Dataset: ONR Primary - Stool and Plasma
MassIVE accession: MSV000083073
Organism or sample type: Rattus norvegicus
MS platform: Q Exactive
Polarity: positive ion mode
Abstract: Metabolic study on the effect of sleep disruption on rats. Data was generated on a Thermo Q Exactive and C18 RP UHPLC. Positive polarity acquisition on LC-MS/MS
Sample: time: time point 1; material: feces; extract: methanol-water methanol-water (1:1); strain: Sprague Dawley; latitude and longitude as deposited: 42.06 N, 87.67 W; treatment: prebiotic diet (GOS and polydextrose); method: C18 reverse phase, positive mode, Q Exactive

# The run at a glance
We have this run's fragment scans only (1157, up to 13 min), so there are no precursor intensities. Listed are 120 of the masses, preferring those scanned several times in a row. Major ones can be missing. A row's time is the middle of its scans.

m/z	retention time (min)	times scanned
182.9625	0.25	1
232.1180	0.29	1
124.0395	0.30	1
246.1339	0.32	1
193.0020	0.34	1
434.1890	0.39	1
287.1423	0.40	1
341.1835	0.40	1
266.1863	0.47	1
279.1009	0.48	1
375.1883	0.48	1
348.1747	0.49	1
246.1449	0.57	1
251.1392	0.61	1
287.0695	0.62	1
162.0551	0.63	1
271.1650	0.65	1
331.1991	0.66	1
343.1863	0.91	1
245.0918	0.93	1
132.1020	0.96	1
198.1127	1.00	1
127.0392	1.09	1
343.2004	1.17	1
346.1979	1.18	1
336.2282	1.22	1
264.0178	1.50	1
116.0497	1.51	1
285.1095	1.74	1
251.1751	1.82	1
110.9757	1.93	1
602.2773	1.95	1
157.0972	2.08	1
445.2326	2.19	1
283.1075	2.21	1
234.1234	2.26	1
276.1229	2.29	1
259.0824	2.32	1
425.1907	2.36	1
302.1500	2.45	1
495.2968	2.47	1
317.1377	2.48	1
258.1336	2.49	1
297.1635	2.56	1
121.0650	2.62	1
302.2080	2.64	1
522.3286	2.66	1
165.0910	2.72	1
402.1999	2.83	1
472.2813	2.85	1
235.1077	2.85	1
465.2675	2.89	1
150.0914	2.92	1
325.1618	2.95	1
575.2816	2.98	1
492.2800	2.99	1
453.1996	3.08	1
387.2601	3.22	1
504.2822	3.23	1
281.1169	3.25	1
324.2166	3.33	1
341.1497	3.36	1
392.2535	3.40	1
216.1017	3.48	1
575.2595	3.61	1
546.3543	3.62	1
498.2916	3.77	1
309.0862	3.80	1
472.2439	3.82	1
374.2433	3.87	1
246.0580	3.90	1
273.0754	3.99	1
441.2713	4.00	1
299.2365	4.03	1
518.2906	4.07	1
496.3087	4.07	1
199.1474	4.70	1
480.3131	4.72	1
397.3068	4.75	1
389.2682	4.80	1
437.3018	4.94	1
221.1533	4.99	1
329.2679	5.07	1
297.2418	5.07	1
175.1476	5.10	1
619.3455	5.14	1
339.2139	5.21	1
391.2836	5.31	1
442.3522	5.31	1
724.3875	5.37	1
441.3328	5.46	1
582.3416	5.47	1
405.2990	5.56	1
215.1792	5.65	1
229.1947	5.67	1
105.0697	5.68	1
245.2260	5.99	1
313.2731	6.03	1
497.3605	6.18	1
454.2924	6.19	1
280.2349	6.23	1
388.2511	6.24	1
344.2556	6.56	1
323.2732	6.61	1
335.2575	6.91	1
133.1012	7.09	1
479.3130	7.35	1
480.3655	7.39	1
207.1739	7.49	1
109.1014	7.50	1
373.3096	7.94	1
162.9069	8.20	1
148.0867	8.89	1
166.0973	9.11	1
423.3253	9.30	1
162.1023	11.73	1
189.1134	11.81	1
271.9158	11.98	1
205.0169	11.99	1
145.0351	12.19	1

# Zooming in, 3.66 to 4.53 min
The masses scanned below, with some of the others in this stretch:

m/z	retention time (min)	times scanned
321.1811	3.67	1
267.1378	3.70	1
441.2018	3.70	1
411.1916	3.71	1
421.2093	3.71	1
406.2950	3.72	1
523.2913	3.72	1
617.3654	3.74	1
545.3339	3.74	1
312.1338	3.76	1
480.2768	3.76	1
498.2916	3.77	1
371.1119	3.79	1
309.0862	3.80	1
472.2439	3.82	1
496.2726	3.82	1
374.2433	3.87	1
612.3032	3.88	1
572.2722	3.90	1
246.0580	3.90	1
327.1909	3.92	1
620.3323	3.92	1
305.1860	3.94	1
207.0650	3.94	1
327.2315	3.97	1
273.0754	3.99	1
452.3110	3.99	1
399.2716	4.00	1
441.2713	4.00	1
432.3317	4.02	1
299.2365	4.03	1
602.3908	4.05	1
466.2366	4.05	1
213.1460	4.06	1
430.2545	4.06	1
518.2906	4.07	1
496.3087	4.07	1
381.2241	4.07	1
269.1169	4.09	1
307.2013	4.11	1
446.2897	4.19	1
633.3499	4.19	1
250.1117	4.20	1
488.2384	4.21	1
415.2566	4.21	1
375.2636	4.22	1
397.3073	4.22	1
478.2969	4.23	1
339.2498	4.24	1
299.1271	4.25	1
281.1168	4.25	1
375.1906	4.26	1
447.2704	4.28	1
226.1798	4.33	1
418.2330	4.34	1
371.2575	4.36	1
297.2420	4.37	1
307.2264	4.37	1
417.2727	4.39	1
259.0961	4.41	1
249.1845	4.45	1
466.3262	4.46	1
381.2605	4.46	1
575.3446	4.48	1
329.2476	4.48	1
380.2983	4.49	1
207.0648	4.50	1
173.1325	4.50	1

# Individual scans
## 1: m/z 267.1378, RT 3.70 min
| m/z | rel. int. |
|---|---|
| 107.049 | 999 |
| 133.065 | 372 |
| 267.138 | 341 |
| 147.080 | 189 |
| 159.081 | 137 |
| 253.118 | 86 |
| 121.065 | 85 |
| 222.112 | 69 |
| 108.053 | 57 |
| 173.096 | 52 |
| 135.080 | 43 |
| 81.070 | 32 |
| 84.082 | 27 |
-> Ion formula C18H19O2+; adduct and structure open. Confidence 1.00.
Peaks:
  m/z 107.049 C7H7O+
  m/z 121.065 C8H9O+
  m/z 133.065 C9H9O+
  m/z 135.080 C9H11O+
  m/z 147.080 C10H11O+
  m/z 159.081 C11H11O+
  m/z 173.096 C12H13O+
  m/z 267.138 C18H19O2+ (precursor)

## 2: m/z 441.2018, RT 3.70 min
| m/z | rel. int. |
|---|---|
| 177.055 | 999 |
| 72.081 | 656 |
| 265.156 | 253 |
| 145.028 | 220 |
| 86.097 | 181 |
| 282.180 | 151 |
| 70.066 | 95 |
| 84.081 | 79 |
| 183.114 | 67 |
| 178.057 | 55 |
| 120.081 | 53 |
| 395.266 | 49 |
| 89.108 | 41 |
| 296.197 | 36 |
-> Diferuloyl putrescine, COc1cc(C=CC(=O)NCCCCNC(=O)C=Cc2ccc(O)c(OC)c2)ccc1O; C24H28N2O6, [M+H]+. No standard was run. Confidence 0.91.
Structure candidates for C24H28N2O6 [M+H]+, most likely first:
  Diferuloyl putrescine, COc1cc(C=CC(=O)NCCCCNC(=O)C=Cc2ccc(O)c(OC)c2)ccc1O (0.91)
  other (0.09)
Peaks:
  m/z 70.066 C4H8N+
  m/z 72.081 C4H10N+
  m/z 84.081 C5H10N+
  m/z 86.097 C5H12N+
  m/z 89.108 C4H13N2+
  m/z 120.081 C8H10N+
  m/z 145.028 C9H5O2+
  m/z 177.055 C10H9O3+ feruloyl acylium
  m/z 183.114 C9H15N2O2+
  m/z 265.156 C14H21N2O3+ (*NCCCCNC(=O)C=Cc1ccc(O)c(OC)c1)

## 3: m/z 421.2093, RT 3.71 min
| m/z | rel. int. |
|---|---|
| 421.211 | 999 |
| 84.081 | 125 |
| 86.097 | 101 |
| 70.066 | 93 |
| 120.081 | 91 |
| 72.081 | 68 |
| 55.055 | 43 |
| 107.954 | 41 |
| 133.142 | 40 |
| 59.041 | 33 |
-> Best ion formula, uncertain: C23H30N2NaO4+. A better scan would help confirm this. Confidence 0.70.
Peaks:
  m/z 55.055 C4H7+
  m/z 70.066 C4H8N+
  m/z 72.081 C4H10N+
  m/z 84.081 C5H10N+
  m/z 86.097 C5H12N+
  m/z 120.081 C8H10N+
  m/z 421.211 C23H30N2NaO4+ (precursor)

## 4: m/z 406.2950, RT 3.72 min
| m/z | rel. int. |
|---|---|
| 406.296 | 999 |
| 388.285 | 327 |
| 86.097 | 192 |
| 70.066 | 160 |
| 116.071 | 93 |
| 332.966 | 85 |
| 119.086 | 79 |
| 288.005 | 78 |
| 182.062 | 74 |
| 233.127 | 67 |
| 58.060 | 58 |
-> Ion formula C24H40NO4+; adduct and structure open. Confidence 0.95.
Peaks:
  m/z 70.066 C4H8N+
  m/z 86.097 C5H12N+
  m/z 116.071 C5H10NO2+
  m/z 119.086 C9H11+
  m/z 388.285 C24H38NO3+
  m/z 406.296 C24H40NO4+ (precursor)

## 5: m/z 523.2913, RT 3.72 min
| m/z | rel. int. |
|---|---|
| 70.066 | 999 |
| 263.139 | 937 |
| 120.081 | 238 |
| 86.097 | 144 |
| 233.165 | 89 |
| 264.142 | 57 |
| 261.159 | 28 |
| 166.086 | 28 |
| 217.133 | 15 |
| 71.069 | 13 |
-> Ion formula C29H39N4O5+; adduct and structure open. Confidence 0.99.
Peaks:
  m/z 70.066 C4H8N+
  m/z 86.097 C5H12N+
  m/z 120.081 C8H10N+
  m/z 233.165 C14H21N2O+
  m/z 263.139 C14H19N2O3+

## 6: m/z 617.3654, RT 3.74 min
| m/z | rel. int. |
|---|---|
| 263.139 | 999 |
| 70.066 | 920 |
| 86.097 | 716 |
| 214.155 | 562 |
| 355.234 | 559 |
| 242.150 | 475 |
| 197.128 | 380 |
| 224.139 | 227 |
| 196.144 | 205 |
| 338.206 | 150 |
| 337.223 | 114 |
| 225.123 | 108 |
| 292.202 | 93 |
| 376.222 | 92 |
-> Likely formula C31H48N6O7 ([M+H]+, ion C31H49N6O7+). Confidence 0.93.
Peaks:
  m/z 70.066 C4H8N+
  m/z 86.097 C5H12N+
  m/z 196.144 C10H18N3O+
  m/z 197.128 C10H17N2O2+
  m/z 214.155 C10H20N3O2+
  m/z 224.139 C11H18N3O2+
  m/z 225.123 C11H17N2O3+
  m/z 242.150 C11H20N3O3+
  m/z 263.139 C14H19N2O3+
  m/z 292.202 C16H26N3O2+
  m/z 355.234 C17H31N4O4+

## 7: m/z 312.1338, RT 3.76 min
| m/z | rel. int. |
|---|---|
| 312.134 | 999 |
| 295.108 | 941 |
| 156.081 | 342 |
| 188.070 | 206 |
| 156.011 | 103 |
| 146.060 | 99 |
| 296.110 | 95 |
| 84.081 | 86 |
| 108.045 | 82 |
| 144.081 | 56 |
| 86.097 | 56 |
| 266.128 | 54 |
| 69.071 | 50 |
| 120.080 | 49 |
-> Likely formula C17H17N3O3 ([M+H]+, ion C17H18N3O3+). Confidence 0.81.
Peaks:
  m/z 69.071 C5H9+
  m/z 84.081 C5H10N+
  m/z 86.097 C5H12N+
  m/z 108.045 C6H6NO+
  m/z 120.080 C8H10N+
  m/z 144.081 C10H10N+
  m/z 146.060 C9H8NO+
  m/z 156.081 C11H10N+
  m/z 188.070 C11H10NO2+
  m/z 266.128 C16H16N3O+
  m/z 295.108 C17H15N2O3+
  m/z 312.134 C17H18N3O3+ (precursor)

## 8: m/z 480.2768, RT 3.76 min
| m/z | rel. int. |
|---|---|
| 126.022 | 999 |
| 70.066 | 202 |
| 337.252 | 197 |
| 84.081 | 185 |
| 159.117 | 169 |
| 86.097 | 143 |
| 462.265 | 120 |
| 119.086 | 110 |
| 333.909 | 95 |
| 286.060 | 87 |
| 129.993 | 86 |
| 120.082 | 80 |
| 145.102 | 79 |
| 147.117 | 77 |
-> Ion formula C26H42NO5S+; adduct and structure open. Confidence 0.92.
Peaks:
  m/z 70.066 C4H8N+
  m/z 84.081 C5H10N+
  m/z 86.097 C5H12N+
  m/z 119.086 C9H11+
  m/z 126.022 C2H8NO3S+
  m/z 145.102 C11H13+
  m/z 147.117 C11H15+
  m/z 159.117 C12H15+
  m/z 337.252 C24H33O+

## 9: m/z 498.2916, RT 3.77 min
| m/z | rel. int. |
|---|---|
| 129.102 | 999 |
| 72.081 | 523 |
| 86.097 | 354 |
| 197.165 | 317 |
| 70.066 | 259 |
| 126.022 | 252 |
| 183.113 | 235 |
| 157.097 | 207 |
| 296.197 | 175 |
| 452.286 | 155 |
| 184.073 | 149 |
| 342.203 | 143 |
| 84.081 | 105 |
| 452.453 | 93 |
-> Mass differences fit CH2O2 to 452.286. Fragments with one fitting formula: 157.097 C7H13N2O2+, 129.102 C6H13N2O+, 86.097 C5H12N+, 84.081 C5H10N+, 72.081 C4H10N+, 70.066 C4H8N+. Commonly read as 70.066 (proline immonium), though other structures fit. Candidate ion formulas, none certain: C23H40N5O7+ 0.39.

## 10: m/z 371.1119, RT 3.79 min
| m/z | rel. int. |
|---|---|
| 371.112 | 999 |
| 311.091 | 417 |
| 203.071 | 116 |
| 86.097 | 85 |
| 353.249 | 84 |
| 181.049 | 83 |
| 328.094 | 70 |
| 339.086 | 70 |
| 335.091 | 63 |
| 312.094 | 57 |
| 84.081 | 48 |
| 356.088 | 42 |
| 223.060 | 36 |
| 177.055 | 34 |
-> Mass differences fit CH4O to 339.086, 2 H2O to 335.091, C2H4O2 to 311.091. Fragments with one fitting formula: 86.097 C5H12N+, 84.081 C5H10N+. Commonly read as 86.097 (leucine or isoleucine immonium), though other structures fit.

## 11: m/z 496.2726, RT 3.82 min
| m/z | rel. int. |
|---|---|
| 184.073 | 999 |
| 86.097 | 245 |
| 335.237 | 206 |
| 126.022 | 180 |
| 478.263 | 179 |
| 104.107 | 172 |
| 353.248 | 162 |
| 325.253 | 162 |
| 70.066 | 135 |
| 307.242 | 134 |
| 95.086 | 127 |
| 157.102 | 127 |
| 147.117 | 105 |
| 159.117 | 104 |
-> Mass differences fit H2O to 478.263. Candidate ion formulas, none certain: C26H42NO6S+ 0.87. Assuming C26H42NO6S+: fragment formulas: 478.263 C26H40NO5S+, 353.248 C24H33O2+, 335.237 C24H31O+, 325.253 C23H33O+, 307.242 C23H31+, 159.117 C12H15+, 157.102 C12H13+, 147.117 C11H15+, 126.022 C2H8NO3S+, 104.107 C5H14NO+, 95.086 C7H11+, 86.097 C5H12N+, 70.066 C4H8N+.

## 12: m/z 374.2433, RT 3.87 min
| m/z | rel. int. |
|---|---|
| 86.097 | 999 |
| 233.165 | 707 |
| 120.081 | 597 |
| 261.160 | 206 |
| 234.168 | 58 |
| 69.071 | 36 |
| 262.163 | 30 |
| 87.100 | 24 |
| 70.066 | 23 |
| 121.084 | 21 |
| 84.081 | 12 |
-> Ion formula C21H32N3O3+; adduct and structure open. Confidence 0.93.
Peaks:
  m/z 86.097 C5H12N+
  m/z 120.081 C8H10N+
  m/z 233.165 C14H21N2O+
  m/z 261.160 C15H21N2O2+

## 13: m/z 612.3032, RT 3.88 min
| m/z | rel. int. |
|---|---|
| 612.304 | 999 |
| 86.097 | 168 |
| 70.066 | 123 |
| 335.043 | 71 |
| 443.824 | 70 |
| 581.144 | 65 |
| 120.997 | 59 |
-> Best ion formula, uncertain: C34H43N3NaO6+. Another ion of the same compound would help confirm this. Confidence 0.73.
Peaks:
  m/z 70.066 C4H8N+
  m/z 86.097 C5H12N+
  m/z 612.304 C34H43N3NaO6+ (precursor)

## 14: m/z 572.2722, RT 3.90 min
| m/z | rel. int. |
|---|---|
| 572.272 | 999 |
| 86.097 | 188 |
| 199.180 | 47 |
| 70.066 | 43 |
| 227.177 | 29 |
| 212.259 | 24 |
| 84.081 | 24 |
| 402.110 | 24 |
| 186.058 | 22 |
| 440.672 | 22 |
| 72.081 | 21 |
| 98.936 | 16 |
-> Fragments with one fitting formula: 86.097 C5H12N+, 84.081 C5H10N+, 72.081 C4H10N+, 70.066 C4H8N+. Commonly read as 86.097 (leucine or isoleucine immonium), 70.066 (proline immonium), though other structures fit.

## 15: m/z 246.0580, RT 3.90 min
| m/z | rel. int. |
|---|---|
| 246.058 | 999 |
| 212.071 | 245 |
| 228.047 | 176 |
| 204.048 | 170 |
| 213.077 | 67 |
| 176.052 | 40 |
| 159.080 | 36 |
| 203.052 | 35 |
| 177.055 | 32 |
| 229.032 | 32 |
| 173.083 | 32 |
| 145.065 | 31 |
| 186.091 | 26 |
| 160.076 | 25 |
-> Likely formula C13H11NO2S ([M+H]+, ion C13H12NO2S+). Confidence 0.99.
Peaks:
  m/z 145.065 C10H9O+
  m/z 159.080 C11H11O+
  m/z 160.076 C10H10NO+
  m/z 173.083 C11H11NO+•
  m/z 176.052 C10H10NS+
  m/z 186.091 C12H12NO+
  m/z 203.052 C12H11OS+
  m/z 204.048 C11H10NOS+
  m/z 212.071 C13H10NO2+
  m/z 228.047 C13H10NOS+
  m/z 229.032 C13H9O2S+
  m/z 246.058 C13H12NO2S+ (precursor)

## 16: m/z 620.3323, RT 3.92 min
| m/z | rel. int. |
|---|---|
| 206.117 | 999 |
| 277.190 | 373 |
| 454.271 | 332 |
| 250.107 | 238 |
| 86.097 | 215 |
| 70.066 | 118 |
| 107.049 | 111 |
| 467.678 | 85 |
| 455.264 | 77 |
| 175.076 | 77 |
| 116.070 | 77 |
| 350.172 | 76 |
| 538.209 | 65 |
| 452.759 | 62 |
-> Fragments with one fitting formula: 116.070 C5H10NO2+, 107.049 C7H7O+, 86.097 C5H12N+, 70.066 C4H8N+. Commonly read as 86.097 (leucine or isoleucine immonium), though other structures fit. Candidate ion formulas, none certain: C35H46N3O7+ 0.10.

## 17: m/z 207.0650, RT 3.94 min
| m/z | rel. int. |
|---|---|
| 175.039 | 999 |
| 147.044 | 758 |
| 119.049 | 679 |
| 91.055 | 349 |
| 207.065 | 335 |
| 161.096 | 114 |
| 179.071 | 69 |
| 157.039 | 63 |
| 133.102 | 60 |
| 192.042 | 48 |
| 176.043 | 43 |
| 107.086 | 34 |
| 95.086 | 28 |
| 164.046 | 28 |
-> Level 2: Sinapic acid | C11H12O5 | [M+H-H2O]+ | COc1cc(C=CC(=O)O)cc(OC)c1O.
Peaks:
  m/z 91.055 C7H7+ benzyl/tropylium
  m/z 119.049 C8H7O+
  m/z 147.044 C9H7O2+ coumaroyl acylium
  m/z 175.039 C10H7O3+
  m/z 179.071 C10H11O3+
  m/z 207.065 C11H11O4+ (precursor)

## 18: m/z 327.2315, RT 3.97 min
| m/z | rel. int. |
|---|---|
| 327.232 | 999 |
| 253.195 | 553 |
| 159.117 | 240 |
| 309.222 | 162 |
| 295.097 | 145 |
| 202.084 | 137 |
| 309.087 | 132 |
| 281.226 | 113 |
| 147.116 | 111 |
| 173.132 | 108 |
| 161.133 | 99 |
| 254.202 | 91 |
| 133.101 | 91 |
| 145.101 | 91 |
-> Ion formula C22H31O2+; adduct and structure open. Confidence 1.00.
Peaks:
  m/z 133.101 C10H13+
  m/z 145.101 C11H13+
  m/z 147.116 C11H15+
  m/z 159.117 C12H15+
  m/z 161.133 C12H17+
  m/z 173.132 C13H17+
  m/z 253.195 C19H25+
  m/z 281.226 C21H29+
  m/z 309.222 C22H29O+
  m/z 327.232 C22H31O2+ (precursor)

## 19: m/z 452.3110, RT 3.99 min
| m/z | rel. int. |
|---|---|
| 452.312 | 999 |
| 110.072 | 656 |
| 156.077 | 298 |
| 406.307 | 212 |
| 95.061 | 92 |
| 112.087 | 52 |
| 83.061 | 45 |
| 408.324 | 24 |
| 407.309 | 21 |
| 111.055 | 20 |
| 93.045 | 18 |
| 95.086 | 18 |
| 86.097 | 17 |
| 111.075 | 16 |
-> Likely formula C24H41N3O5 ([M+H]+, ion C24H42N3O5+). Confidence 0.91.
Structure candidates for C24H41N3O5 [M+H]+, most likely first:
  O=C(O)CCCCCCCCCCCCCCCCC(=O)NC(Cc1cnc[nH]1)C(=O)O (in silico) (0.09)
  O=C(CCCCCCCC1OC1CCCCCCCCO)NC(Cc1cnc[nH]1)C(=O)O (in silico) (0.05)
  other (0.86)
Peaks:
  m/z 83.061 C4H7N2+
  m/z 95.061 C5H7N2+
  m/z 110.072 C5H8N3+
  m/z 112.087 C5H10N3+
  m/z 156.077 C6H10N3O2+
  m/z 406.307 C23H40N3O3+
  m/z 452.312 C24H42N3O5+ (precursor)

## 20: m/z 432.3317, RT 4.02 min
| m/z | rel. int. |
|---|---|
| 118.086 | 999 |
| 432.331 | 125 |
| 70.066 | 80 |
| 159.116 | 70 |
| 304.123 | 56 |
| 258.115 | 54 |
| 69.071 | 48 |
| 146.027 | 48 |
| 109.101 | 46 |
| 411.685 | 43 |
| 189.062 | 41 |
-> Candidate ion formulas, none certain: C23H46NO6+ 0.62. Assuming C23H46NO6+: peaks explained: 159.116 C12H15+, 118.086 C5H12NO2+, 109.101 C8H13+, 70.066 C4H8N+, 69.071 C5H9+.

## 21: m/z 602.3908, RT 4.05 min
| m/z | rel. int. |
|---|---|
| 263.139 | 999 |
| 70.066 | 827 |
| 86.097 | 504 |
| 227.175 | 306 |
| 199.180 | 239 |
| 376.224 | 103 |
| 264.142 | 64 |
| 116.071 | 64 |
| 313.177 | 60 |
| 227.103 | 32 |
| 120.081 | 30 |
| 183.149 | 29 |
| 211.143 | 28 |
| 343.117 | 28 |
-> Likely formula C32H51N5O6 ([M+H]+, ion C32H52N5O6+). Confidence 0.98. Likely class: Polypeptides.
Peaks:
  m/z 70.066 C4H8N+
  m/z 86.097 C5H12N+
  m/z 116.071 C5H10NO2+
  m/z 199.180 C11H23N2O+
  m/z 263.139 C14H19N2O3+
  m/z 313.177 C15H25N2O5+
  m/z 376.224 C20H30N3O4+

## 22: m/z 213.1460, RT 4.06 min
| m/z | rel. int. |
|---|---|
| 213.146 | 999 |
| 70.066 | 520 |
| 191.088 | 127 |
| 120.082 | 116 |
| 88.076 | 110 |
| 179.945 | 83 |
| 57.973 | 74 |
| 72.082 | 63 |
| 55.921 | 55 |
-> No confident match or formula.

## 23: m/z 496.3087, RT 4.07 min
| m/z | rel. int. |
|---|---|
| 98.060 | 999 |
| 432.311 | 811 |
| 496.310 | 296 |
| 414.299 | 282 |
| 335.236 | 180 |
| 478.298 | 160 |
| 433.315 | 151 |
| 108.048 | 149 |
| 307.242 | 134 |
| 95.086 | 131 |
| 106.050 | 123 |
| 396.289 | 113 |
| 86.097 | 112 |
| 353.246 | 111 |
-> Likely formula C27H45NO5S ([M+H]+, ion C27H46NO5S+). Confidence 0.89. Likely class: Steroids and steroid derivatives.
Structure candidates for C27H45NO5S [M+H]+, most likely first:
  CC(CCC(=O)NCCS(C)=O)C1CCC2C3C(O)CC4CC(O)CCC4(C)C3CC(=O)C12C (in silico) (0.14)
  other (0.86)
Peaks:
  m/z 86.097 C5H12N+
  m/z 95.086 C7H11+
  m/z 98.060 C5H8NO+
  m/z 106.050 C3H8NO3+
  m/z 108.048 C3H10NOS+
  m/z 335.236 C24H31O+
  m/z 396.289 C26H38NO2+
  m/z 414.299 C26H40NO3+
  m/z 432.311 C26H42NO4+
  m/z 478.298 C27H44NO4S+
  m/z 496.310 C27H46NO5S+ (precursor)

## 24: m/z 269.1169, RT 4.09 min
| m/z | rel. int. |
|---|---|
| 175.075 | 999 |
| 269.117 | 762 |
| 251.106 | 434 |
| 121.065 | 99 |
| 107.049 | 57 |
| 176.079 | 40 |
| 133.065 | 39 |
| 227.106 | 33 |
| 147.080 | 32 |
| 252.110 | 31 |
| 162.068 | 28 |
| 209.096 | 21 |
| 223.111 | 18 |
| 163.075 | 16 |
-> Ion formula C17H17O3+; adduct and structure open. Confidence 1.00.
Peaks:
  m/z 107.049 C7H7O+
  m/z 121.065 C8H9O+
  m/z 175.075 C11H11O2+
  m/z 251.106 C17H15O2+
  m/z 269.117 C17H17O3+ (precursor)

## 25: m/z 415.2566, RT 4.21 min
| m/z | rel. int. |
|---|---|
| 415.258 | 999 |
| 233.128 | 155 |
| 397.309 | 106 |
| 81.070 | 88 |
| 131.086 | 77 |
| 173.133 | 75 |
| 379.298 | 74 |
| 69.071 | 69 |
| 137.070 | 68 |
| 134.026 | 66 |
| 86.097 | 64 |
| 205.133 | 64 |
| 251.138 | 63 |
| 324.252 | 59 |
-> Likely formula C22H36N2O4 ([M+Na]+, ion C22H36N2NaO4+). Another ion of the same compound would help confirm this. Confidence 0.78.
Peaks:
  m/z 69.071 C5H9+
  m/z 81.070 C6H9+
  m/z 86.097 C5H12N+
  m/z 131.086 C10H11+
  m/z 137.070 C7H9N2O+
  m/z 173.133 C13H17+
  m/z 205.133 C12H17N2O+
  m/z 251.138 C11H20N2NaO3+
  m/z 415.258 C22H36N2NaO4+ (precursor)

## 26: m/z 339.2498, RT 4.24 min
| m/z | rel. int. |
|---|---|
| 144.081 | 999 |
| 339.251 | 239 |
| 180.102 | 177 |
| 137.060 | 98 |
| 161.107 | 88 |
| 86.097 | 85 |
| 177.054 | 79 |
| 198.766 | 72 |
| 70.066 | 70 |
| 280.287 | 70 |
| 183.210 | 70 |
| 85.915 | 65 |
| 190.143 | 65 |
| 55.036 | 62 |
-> Fragments with one fitting formula: 86.097 C5H12N+.

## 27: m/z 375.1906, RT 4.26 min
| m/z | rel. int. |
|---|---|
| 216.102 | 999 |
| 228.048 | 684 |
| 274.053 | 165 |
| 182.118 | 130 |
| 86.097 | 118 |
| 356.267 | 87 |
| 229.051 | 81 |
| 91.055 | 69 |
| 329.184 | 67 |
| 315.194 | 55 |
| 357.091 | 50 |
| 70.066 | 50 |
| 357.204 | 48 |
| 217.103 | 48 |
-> Likely formula C20H26N2O5 ([M+H]+, ion C20H27N2O5+). Confidence 0.77.
Peaks:
  m/z 70.066 C4H8N+
  m/z 86.097 C5H12N+
  m/z 91.055 C7H7+
  m/z 182.118 C10H16NO2+
  m/z 216.102 C13H14NO2+

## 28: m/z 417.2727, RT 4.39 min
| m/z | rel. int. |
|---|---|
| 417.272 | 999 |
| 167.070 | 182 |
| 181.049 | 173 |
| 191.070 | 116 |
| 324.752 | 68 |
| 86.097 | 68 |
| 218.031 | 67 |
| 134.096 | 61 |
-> Best ion formula, uncertain: C22H38N2NaO4+. Another ion of the same compound would help confirm this. Confidence 0.76.
Peaks:
  m/z 86.097 C5H12N+
  m/z 134.096 C9H12N+
  m/z 167.070 C9H11O3+
  m/z 181.049 C9H9O4+
  m/z 191.070 C11H11O3+
  m/z 417.272 C22H38N2NaO4+ (precursor)

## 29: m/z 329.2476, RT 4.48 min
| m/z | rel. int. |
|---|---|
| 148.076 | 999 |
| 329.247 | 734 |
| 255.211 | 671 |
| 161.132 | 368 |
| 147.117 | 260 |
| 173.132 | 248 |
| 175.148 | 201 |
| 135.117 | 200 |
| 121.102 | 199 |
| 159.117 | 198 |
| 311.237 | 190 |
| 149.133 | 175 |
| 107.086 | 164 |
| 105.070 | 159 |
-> Ion formula C22H33O2+; adduct and structure open. Confidence 0.99.
Peaks:
  m/z 105.070 C8H9+
  m/z 107.086 C8H11+
  m/z 121.102 C9H13+
  m/z 135.117 C10H15+
  m/z 147.117 C11H15+
  m/z 149.133 C11H17+
  m/z 159.117 C12H15+
  m/z 161.132 C12H17+
  m/z 173.132 C13H17+
  m/z 175.148 C13H19+
  m/z 255.211 C19H27+
  m/z 311.237 C22H31O+
  m/z 329.247 C22H33O2+ (precursor)

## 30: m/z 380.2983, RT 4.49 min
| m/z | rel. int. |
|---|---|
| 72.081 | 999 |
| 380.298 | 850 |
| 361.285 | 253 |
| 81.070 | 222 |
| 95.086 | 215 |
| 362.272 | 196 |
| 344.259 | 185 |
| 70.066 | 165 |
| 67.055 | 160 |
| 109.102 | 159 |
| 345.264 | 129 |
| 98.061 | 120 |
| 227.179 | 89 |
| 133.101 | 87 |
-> Best ion formula, uncertain: C22H39N2O3+. What was isolated is the M+1 isotope of that ion. Confidence 0.58.

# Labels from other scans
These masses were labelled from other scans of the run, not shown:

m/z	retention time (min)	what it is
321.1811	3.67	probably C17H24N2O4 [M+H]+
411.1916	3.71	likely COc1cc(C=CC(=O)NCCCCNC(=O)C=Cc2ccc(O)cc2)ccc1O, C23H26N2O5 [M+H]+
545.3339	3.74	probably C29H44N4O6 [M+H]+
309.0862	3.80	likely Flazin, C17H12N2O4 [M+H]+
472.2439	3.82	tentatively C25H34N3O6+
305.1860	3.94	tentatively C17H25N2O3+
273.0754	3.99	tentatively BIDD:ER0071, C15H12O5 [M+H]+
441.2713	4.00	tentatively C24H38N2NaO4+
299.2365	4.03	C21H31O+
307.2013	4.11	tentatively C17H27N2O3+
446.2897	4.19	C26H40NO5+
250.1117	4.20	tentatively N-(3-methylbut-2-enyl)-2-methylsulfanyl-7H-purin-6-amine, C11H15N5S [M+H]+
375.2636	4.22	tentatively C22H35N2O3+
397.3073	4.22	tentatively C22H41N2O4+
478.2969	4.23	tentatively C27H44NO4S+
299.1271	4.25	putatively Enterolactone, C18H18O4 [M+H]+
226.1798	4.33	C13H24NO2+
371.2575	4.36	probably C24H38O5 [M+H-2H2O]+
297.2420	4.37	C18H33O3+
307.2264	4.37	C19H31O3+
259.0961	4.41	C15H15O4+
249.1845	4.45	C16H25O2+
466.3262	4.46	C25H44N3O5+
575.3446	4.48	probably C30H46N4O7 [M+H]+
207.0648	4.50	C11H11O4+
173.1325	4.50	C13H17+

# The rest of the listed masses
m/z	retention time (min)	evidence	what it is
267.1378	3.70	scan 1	C18H19O2+
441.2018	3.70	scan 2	Diferuloyl putrescine, C24H28N2O6 [M+H]+
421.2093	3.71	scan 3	tentatively C23H30N2NaO4+
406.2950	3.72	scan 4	C24H40NO4+
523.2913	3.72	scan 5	C29H39N4O5+
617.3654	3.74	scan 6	probably C31H48N6O7 [M+H]+
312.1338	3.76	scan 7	probably C17H17N3O3 [M+H]+
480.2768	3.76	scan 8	C26H42NO5S+
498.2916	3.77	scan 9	unlabelled
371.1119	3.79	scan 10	unlabelled
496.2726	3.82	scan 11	unlabelled
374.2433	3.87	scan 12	C21H32N3O3+
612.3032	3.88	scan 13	tentatively C34H43N3NaO6+
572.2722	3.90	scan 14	unlabelled
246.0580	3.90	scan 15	probably C13H11NO2S [M+H]+
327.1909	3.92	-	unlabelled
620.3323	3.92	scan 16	unlabelled
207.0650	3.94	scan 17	putatively Sinapic acid, C11H12O5 [M+H-H2O]+
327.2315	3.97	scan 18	C22H31O2+
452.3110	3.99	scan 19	probably C24H41N3O5 [M+H]+
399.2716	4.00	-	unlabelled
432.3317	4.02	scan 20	unlabelled
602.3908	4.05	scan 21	probably C32H51N5O6 [M+H]+
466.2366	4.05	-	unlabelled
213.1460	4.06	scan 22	unlabelled
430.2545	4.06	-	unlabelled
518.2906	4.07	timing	probably [M+Na]+ of the molecule that gives 496.3087 (C27H45NO5S)
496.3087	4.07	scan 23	probably C27H45NO5S [M+H]+
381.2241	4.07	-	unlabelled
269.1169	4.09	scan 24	C17H17O3+
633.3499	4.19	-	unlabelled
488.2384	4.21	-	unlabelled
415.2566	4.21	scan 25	probably C22H36N2O4 [M+Na]+
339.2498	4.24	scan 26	unlabelled
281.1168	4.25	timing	probably [M+H-H2O]+ of the molecule that gives 299.1271 (putatively Enterolactone)
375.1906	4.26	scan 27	probably C20H26N2O5 [M+H]+
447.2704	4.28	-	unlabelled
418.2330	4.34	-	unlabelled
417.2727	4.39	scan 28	tentatively C22H38N2NaO4+
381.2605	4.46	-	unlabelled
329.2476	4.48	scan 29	C22H33O2+
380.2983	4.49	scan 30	perhaps an isotope peak of C22H39N2O3+

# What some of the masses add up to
- At 4.07 min, 2 masses probably come from one molecule, C27H45NO5S: 496.3087 [M+H]+ and 518.2906 [M+Na]+.
- At 4.25 min, 2 masses probably come from one molecule, putatively Enterolactone (C18H18O4): 299.1271 [M+H]+ and 281.1168 [M+H-H2O]+.